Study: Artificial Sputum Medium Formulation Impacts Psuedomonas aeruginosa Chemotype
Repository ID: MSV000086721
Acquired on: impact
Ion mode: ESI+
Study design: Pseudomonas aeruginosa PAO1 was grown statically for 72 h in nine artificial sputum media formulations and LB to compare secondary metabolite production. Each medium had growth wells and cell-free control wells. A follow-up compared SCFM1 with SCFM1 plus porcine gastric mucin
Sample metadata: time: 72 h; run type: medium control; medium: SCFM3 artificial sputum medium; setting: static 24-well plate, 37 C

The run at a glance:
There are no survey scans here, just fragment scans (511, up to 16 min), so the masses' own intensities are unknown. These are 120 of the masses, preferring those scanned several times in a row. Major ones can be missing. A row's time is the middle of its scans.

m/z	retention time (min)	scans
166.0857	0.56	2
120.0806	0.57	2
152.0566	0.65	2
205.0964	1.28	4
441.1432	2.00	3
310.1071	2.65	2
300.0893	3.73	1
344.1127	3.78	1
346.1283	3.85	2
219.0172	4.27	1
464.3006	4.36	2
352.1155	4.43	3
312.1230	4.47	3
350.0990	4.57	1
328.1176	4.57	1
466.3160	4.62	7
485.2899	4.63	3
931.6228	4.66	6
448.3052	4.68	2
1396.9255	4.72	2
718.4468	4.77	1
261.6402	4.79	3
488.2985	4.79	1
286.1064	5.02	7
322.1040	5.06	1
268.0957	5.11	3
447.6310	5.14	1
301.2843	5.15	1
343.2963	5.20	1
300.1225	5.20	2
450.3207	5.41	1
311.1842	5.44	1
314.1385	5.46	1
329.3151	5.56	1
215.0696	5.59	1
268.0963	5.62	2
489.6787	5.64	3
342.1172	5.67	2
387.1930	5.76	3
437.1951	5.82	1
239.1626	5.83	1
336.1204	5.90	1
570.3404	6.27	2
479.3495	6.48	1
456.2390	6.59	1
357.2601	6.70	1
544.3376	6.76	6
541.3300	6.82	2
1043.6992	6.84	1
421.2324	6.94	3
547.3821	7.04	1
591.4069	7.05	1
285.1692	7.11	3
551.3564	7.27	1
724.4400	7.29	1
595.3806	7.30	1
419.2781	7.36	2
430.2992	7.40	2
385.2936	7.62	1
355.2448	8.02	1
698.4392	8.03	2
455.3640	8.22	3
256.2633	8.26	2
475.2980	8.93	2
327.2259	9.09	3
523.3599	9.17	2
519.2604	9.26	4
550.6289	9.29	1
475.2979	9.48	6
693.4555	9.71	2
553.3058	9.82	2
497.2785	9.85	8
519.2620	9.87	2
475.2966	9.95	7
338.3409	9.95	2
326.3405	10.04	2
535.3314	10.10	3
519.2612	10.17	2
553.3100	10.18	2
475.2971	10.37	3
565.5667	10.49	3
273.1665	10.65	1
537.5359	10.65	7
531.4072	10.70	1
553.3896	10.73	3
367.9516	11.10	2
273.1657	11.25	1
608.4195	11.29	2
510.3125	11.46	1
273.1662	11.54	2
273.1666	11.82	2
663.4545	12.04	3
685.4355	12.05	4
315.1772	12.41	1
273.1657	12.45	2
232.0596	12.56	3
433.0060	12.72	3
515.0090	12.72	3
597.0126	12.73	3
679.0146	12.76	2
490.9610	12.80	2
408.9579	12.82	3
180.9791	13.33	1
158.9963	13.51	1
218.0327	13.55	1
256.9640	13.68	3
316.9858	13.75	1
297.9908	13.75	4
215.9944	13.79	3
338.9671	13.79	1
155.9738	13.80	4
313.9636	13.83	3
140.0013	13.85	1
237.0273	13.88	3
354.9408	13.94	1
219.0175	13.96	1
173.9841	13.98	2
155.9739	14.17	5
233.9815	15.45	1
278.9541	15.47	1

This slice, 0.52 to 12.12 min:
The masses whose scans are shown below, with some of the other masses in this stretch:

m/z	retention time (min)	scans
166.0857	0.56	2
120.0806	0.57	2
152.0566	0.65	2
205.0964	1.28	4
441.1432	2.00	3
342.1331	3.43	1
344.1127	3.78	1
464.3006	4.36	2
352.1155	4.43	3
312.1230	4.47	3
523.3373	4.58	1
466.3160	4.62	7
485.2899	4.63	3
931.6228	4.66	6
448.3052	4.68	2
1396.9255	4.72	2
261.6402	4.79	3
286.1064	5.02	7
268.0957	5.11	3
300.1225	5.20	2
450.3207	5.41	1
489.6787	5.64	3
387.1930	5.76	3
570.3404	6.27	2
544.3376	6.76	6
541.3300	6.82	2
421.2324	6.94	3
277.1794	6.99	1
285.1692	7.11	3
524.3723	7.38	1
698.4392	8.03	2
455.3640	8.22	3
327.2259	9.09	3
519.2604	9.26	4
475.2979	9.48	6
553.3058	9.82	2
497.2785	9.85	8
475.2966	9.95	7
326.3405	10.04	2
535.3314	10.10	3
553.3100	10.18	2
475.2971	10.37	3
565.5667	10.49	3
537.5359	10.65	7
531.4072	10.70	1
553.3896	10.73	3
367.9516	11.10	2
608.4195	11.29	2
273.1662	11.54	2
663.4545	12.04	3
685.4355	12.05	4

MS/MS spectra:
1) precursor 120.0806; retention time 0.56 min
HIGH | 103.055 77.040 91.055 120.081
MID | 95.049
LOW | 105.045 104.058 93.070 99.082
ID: Ion formula C8H10N+; adduct and structure open.
Peak formulas, by exact mass: 120.081 C8H10N+ (precursor); 103.055 C8H7+; 93.070 C7H9+; 91.055 C7H7+; 77.040 C6H5+

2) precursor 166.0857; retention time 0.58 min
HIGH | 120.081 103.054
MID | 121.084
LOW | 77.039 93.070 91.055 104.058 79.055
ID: Putatively Phenylalanine (C9H11NO2, [M+H]+): C(N)(Cc1ccccc1)C(=O)O.
Peak formulas, by exact mass: 120.081 C8H10N+ phenylalanine immonium; 103.054 C8H7+; 93.070 C7H9+ from *Cc1ccccc1; 91.055 C7H7+ benzyl/tropylium; 79.055 C6H7+ from *c1ccccc1

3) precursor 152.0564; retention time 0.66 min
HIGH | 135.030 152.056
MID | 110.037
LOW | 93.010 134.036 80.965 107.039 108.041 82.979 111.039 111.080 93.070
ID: Ion formula C5H6N5O+; adduct and structure open. Class: Imidazopyrimidines.
Peak formulas, by exact mass: 152.056 C5H6N5O+ (precursor); 135.030 C5H3N4O+

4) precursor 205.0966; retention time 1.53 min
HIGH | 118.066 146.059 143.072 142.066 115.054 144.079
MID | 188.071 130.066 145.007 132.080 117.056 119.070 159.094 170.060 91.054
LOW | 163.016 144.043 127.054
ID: Level 3: C11H12N2O2 | [M+H]+ | Tryptophan or isomer | NC(Cc1c[nH]c2ccccc12)C(=O)O.
Peak formulas, by exact mass: 188.071 C11H10NO2+; 170.060 C11H8NO+; 146.059 C9H8NO+; 142.066 C10H8N+; 132.080 C9H10N+; 130.066 C9H8N+; 127.054 C10H7+; 118.066 C8H8N+; 115.054 C9H7+; 91.054 C7H7+

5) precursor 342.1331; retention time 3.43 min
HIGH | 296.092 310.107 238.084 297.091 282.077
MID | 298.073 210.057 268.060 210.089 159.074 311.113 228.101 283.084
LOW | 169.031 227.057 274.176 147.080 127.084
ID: Ion formula C19H20NO5+; adduct and structure open.
Peak formulas, by exact mass: 310.107 C18H16NO4+; 298.073 C16H12NO5+; 296.092 C17H14NO4+; 282.077 C16H12NO4+; 268.060 C15H10NO4+; 228.101 C14H14NO2+; 147.080 C10H11O+

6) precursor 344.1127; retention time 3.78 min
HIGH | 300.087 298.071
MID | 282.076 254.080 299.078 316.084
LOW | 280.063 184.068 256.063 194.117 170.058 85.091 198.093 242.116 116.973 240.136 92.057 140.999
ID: Ion formula C18H18NO6+; adduct and structure open.
Peak formulas, by exact mass: 316.084 C16H14NO6+; 300.087 C16H14NO5+; 298.071 C16H12NO5+; 282.076 C16H12NO4+; 254.080 C15H12NO3+; 242.116 C15H16NO2+

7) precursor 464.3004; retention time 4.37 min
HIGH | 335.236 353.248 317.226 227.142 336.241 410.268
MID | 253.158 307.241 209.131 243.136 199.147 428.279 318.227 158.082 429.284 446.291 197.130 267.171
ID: C26H42NO6+; most likely C26H41NO6 as [M+H]+. No structure assigned. Class: Steroids and steroid derivatives.
Peak formulas, by exact mass: 446.291 C26H40NO5+; 428.279 C26H38NO4+; 410.268 C26H36NO3+; 353.248 C24H33O2+; 335.236 C24H31O+; 317.226 C24H29+; 307.241 C23H31+; 253.158 C18H21O+; 243.136 C16H19O2+; 227.142 C16H19O+; 209.131 C16H17+; 199.147 C15H19+; 158.082 C7H12NO3+
Chance of each structure for C26H41NO6 [M+H]+: 7-oxo-glycodeoxycholate, CC(CCC(=O)NCC(=O)O)C1CCC2C3C(=O)CC4CC(O)CCC4(C)C3CC(O)C12C, p=50%; something else, p=50%

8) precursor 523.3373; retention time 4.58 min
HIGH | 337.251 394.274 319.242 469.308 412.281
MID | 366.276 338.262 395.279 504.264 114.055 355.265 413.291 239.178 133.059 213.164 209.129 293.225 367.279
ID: C28H46N2O7, [M+H]+: CC(CCC(=O)NCC(=O)NCC(=O)O)C1CCC2C3C(O)CC4CC(O)CCC4(C)C3CC(O)C12C or an isomer (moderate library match).
Peak formulas, by exact mass: 469.308 C28H41N2O4+; 413.291 C23H41O6+; 394.274 C26H36NO2+; 367.279 C17H39N2O6+; 355.265 C24H35O2+; 337.251 C19H33N2O3+; 293.225 C17H29N2O2+; 239.178 C18H23+; 213.164 C16H21+; 209.129 C11H17N2O2+; 114.055 C5H8NO2+

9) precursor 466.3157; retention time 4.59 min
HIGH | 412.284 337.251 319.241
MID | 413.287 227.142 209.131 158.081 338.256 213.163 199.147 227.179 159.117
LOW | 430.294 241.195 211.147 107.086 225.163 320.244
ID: Level 2: glycocholic acid | C26H43NO6 | [M+H]+ | C12CCC(C(C)CCC(O)=NCC(=O)O)C1(C)C(O)CC1C2C(O)CC2CC(O)CCC21C.
Peak formulas, by exact mass: 430.294 C26H40NO4+; 412.284 C26H38NO3+; 337.251 C24H33O+; 319.241 C24H31+; 241.195 C18H25+; 227.142 C16H19O+; 225.163 C17H21+; 213.163 C16H21+; 211.147 C16H19+; 209.131 C16H17+; 199.147 C15H19+; 159.117 C12H15+; 158.081 C7H12NO3+ from *C(C)CCC(O)=NCC(=O)O; 107.086 C8H11+

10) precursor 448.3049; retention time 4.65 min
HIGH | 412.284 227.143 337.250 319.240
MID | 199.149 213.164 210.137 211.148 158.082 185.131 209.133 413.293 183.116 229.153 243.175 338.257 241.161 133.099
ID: Comes out with scan 9, and together they fit one molecule, C26H43NO6, as [M+H]+ there and [M+H-H2O]+ here. So this ion is probably C26H42NO5+.
Peak formulas, by exact mass: 412.284 C26H38NO3+; 337.250 C24H33O+; 319.240 C24H31+; 243.175 C17H23O+; 227.143 C16H19O+; 213.164 C16H21+; 211.148 C16H19+; 209.133 C16H17+; 199.149 C15H19+; 185.131 C14H17+; 183.116 C14H15+; 158.082 C7H12NO3+

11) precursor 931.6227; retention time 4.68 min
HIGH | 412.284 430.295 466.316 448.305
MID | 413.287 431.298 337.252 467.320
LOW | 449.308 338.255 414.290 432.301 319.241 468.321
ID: Appears at about the same time as scan 9, and the two masses fit one molecule, C26H43NO6, as [M+H]+ there and [2M+H]+ here. So this ion is probably C52H87N2O12+.
Peak formulas, by exact mass: 466.316 C26H44NO6+; 448.305 C26H42NO5+; 430.295 C26H40NO4+; 412.284 C26H38NO3+; 337.252 C24H33O+

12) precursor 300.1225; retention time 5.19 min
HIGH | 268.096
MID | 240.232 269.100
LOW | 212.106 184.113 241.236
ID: C17H18NO4+; most likely C17H17NO4 as [M+H]+. No structure assigned.
Peak formulas, by exact mass: 268.096 C16H14NO3+; 212.106 C14H14NO+; 184.113 C13H14N+
Chance of each structure for C17H17NO4 [M+H]+: COC(=O)c1cc2cc3c4c(c2oc1=O)CCCN4CCC3 (in silico), p=21%; something else, p=79%

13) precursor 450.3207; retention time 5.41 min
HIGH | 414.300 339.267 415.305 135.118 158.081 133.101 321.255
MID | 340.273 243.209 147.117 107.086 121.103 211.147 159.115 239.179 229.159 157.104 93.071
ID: C26H43NO5, [M+H]+: glycodeoxycholic acid or an isomer (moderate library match). CC(CCC(=O)NCC(=O)O)C1CCC2C3CCC4CC(O)CCC4(C)C3CC(O)C12C.
Peak formulas, by exact mass: 414.300 C26H40NO3+; 339.267 C24H35O+; 321.255 C24H33+; 243.209 C18H27+; 239.179 C18H23+; 229.159 C16H21O+; 211.147 C16H19+; 158.081 C7H12NO3+; 147.117 C11H15+; 135.118 C10H15+; 133.101 C10H13+; 107.086 C8H11+

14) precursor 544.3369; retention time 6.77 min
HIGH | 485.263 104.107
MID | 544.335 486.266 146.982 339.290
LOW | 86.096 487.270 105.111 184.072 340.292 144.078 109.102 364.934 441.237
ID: Tentative: LPC 18:1 (C26H52NO7P, [M+Na]+).
Peak formulas, by exact mass: 485.263 C23H43NaO7P+; 441.237 C21H39NaO6P+; 146.982 C2H5NaO4P+; 109.102 C8H13+; 104.107 C5H14NO+; 86.096 C5H12N+

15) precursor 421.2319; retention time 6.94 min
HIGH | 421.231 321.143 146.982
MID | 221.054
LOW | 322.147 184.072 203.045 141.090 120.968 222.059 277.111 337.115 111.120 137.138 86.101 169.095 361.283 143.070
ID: Formula C18H39O7P, ion [M+Na]+. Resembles Tri(butoxyethyl)phosphate (CCCCOCCOP(=O)(OCCOCCCC)OCCOCCCC) but not peak for peak; possibly an isomer.
Peak formulas, by exact mass: 421.231 C18H39NaO7P+ (precursor); 321.143 C12H27NaO6P+; 221.054 C6H15NaO5P+; 146.982 C2H5NaO4P+; 141.090 C6H14NaO2+; 120.968 C2H2O4P+

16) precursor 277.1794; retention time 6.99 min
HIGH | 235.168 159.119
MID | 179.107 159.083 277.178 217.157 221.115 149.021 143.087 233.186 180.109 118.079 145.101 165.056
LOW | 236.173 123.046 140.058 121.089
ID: Ion formula C17H25O3+; adduct and structure open.
Peak formulas, by exact mass: 277.178 C17H25O3+ (precursor); 235.168 C15H23O2+; 217.157 C15H21O+; 179.107 C11H15O2+; 165.056 C9H9O3+; 145.101 C11H13+; 143.087 C11H11+

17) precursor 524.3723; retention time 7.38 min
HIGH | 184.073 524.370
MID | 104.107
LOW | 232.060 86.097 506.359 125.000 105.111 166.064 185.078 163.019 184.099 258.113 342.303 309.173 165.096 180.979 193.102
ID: Lipid: LPC 18:0 (C26H54NO7P, [M+H]+).
Peak formulas, by exact mass: 524.370 C26H55NO7P+ (precursor); 506.359 C26H53NO6P+; 184.073 C5H15NO4P+; 125.000 C2H6O4P+; 104.107 C5H14NO+; 86.097 C5H12N+

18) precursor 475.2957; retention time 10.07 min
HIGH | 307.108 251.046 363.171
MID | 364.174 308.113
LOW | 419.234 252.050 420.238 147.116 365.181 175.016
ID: C28H44O4P+; most likely C28H43O4P as [M+H]+. No structure assigned. Class: Organic phosphoric acids and derivatives.
Peak formulas, by exact mass: 419.234 C24H36O4P+; 363.171 C20H28O4P+; 307.108 C16H20O4P+; 251.046 C12H12O4P+

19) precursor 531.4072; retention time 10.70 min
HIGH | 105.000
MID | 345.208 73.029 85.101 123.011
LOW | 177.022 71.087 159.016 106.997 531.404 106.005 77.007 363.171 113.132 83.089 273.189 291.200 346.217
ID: C30H59O5S+; most likely C30H58O5S as [M+H]+. No structure assigned.
Peak formulas, by exact mass: 531.404 C30H59O5S+ (precursor); 345.208 C18H33O4S+; 177.022 C6H9O4S+; 123.011 C3H7O3S+; 113.132 C8H17+; 106.997 C2H3O5+; 105.000 C3H5O2S+; 85.101 C6H13+; 73.029 C3H5O2+; 71.087 C5H11+
Chance of each structure for C30H58O5S [M+H]+: Didodecyl 3,3'-sulphinylbispropionate, CCCCCCCCCCCCOC(=O)CC[S+]([O-])CCC(=O)OCCCCCCCCCCCC, p=44%; CCCCCCCCCCCCOC(=O)CCSCCC(=O)OCCCCCCC(O)CCCCC, p=4%; CCCCCCCCCCCCOC(=O)CCSCC(O)C(=O)OCCCCCCCCCCCC, p=3%; CCCCCCCCCCCCOC(=O)CCSCCC(=O)OCCCCCCCCCCCCO (in silico), p=3%; something else, p=46%

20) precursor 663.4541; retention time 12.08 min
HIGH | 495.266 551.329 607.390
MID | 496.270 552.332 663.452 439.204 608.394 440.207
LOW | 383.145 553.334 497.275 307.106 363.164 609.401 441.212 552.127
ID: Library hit: Tris(2,4-di-tert-butylphenyl)phosphate; C42H63O4P; [M+H]+; CC(C)(C)c1ccc(OP(=O)(Oc2ccc(C(C)(C)C)cc2C(C)(C)C)Oc2ccc(C(C)(C)C)cc2C(C)(C)C)c(C(C)(C)C)c1.
Peak formulas, by exact mass: 663.452 C42H64O4P+ (precursor); 607.390 C38H56O4P+; 551.329 C34H48O4P+; 495.266 C30H40O4P+; 439.204 C26H32O4P+

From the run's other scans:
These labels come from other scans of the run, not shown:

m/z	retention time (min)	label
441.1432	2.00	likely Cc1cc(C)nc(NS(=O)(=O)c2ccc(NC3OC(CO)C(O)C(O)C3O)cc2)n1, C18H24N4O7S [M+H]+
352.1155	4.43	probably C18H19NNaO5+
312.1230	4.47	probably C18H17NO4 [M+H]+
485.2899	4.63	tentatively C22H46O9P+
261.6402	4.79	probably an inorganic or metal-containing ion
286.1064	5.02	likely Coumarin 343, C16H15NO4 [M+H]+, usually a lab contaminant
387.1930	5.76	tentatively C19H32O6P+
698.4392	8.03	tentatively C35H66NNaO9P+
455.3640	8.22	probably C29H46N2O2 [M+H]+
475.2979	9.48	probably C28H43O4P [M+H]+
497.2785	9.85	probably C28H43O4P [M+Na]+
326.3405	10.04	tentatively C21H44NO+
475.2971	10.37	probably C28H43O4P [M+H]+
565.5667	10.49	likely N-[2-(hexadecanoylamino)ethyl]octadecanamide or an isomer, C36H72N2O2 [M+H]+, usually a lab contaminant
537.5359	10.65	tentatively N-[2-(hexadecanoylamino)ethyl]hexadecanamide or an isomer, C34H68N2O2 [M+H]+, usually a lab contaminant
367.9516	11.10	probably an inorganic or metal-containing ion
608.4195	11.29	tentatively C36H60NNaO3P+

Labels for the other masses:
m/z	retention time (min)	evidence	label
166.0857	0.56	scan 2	putatively Phenylalanine, C9H11NO2 [M+H]+
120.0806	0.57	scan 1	C8H10N+
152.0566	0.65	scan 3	C5H6N5O+
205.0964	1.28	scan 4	tentatively Tryptophan or an isomer, C11H12N2O2 [M+H]+
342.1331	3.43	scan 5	C19H20NO5+
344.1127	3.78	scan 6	C18H18NO6+
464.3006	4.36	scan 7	probably C26H41NO6 [M+H]+
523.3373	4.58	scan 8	tentatively CC(CCC(=O)NCC(=O)NCC(=O)O)C1CCC2C3C(O)CC4CC(O)CCC4(C)C3CC(O)C12C or an isomer, C28H46N2O7 [M+H]+
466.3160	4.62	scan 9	putatively glycocholic acid, C26H43NO6 [M+H]+
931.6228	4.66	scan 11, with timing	probably [2M+H]+ of the molecule that gives 466.3160 (putatively glycocholic acid)
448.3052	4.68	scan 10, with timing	probably [M+H-H2O]+ of the molecule that gives 466.3160 (putatively glycocholic acid)
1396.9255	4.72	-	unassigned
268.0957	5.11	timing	probably [M+H-H2O]+ of the molecule that gives 286.1064 (likely Coumarin 343), usually a lab contaminant
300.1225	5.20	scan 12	probably C17H17NO4 [M+H]+
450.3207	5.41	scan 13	tentatively glycodeoxycholic acid or an isomer, C26H43NO5 [M+H]+
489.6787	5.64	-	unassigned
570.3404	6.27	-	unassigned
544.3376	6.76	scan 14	tentatively LPC 18:1 or an isomer, C26H52NO7P [M+Na]+
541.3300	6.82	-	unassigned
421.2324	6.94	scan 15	tentatively Tri(butoxyethyl)phosphate or an isomer, C18H39O7P [M+Na]+, usually a lab contaminant
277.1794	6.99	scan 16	C17H25O3+
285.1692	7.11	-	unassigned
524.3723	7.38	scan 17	LPC 18:0, C26H54NO7P [M+H]+
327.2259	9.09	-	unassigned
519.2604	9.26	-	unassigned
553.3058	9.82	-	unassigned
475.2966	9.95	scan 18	probably C28H43O4P [M+H]+
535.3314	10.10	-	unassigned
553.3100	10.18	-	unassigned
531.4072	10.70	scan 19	probably C30H58O5S [M+H]+
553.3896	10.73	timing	probably [M+Na]+ of the molecule that gives 531.4072 (C30H58O5S)
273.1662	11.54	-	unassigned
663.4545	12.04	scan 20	putatively Tris(2,4-di-tert-butylphenyl)phosphate, C42H63O4P [M+H]+, usually a lab contaminant
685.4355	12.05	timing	probably [M+Na]+ of the molecule that gives 663.4545 (putatively Tris(2,4-di-tert-butylphenyl)phosphate), usually a lab contaminant

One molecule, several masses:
- At 4.62 min, 3 masses probably come from one molecule, putatively glycocholic acid (C26H43NO6): 466.3160 [M+H]+, 448.3052 [M+H-H2O]+ and 931.6228 [2M+H]+.
- At 5.02 min, 2 masses probably come from one molecule, likely Coumarin 343 (C16H15NO4), usually a lab contaminant: 286.1064 [M+H]+ and 268.0957 [M+H-H2O]+.
- At 10.70 min, 2 masses probably come from one molecule, C30H58O5S: 531.4072 [M+H]+ and 553.3896 [M+Na]+.
- At 12.04 min, 2 masses probably come from one molecule, putatively Tris(2,4-di-tert-butylphenyl)phosphate (C42H63O4P), usually a lab contaminant: 663.4545 [M+H]+ and 685.4355 [M+Na]+.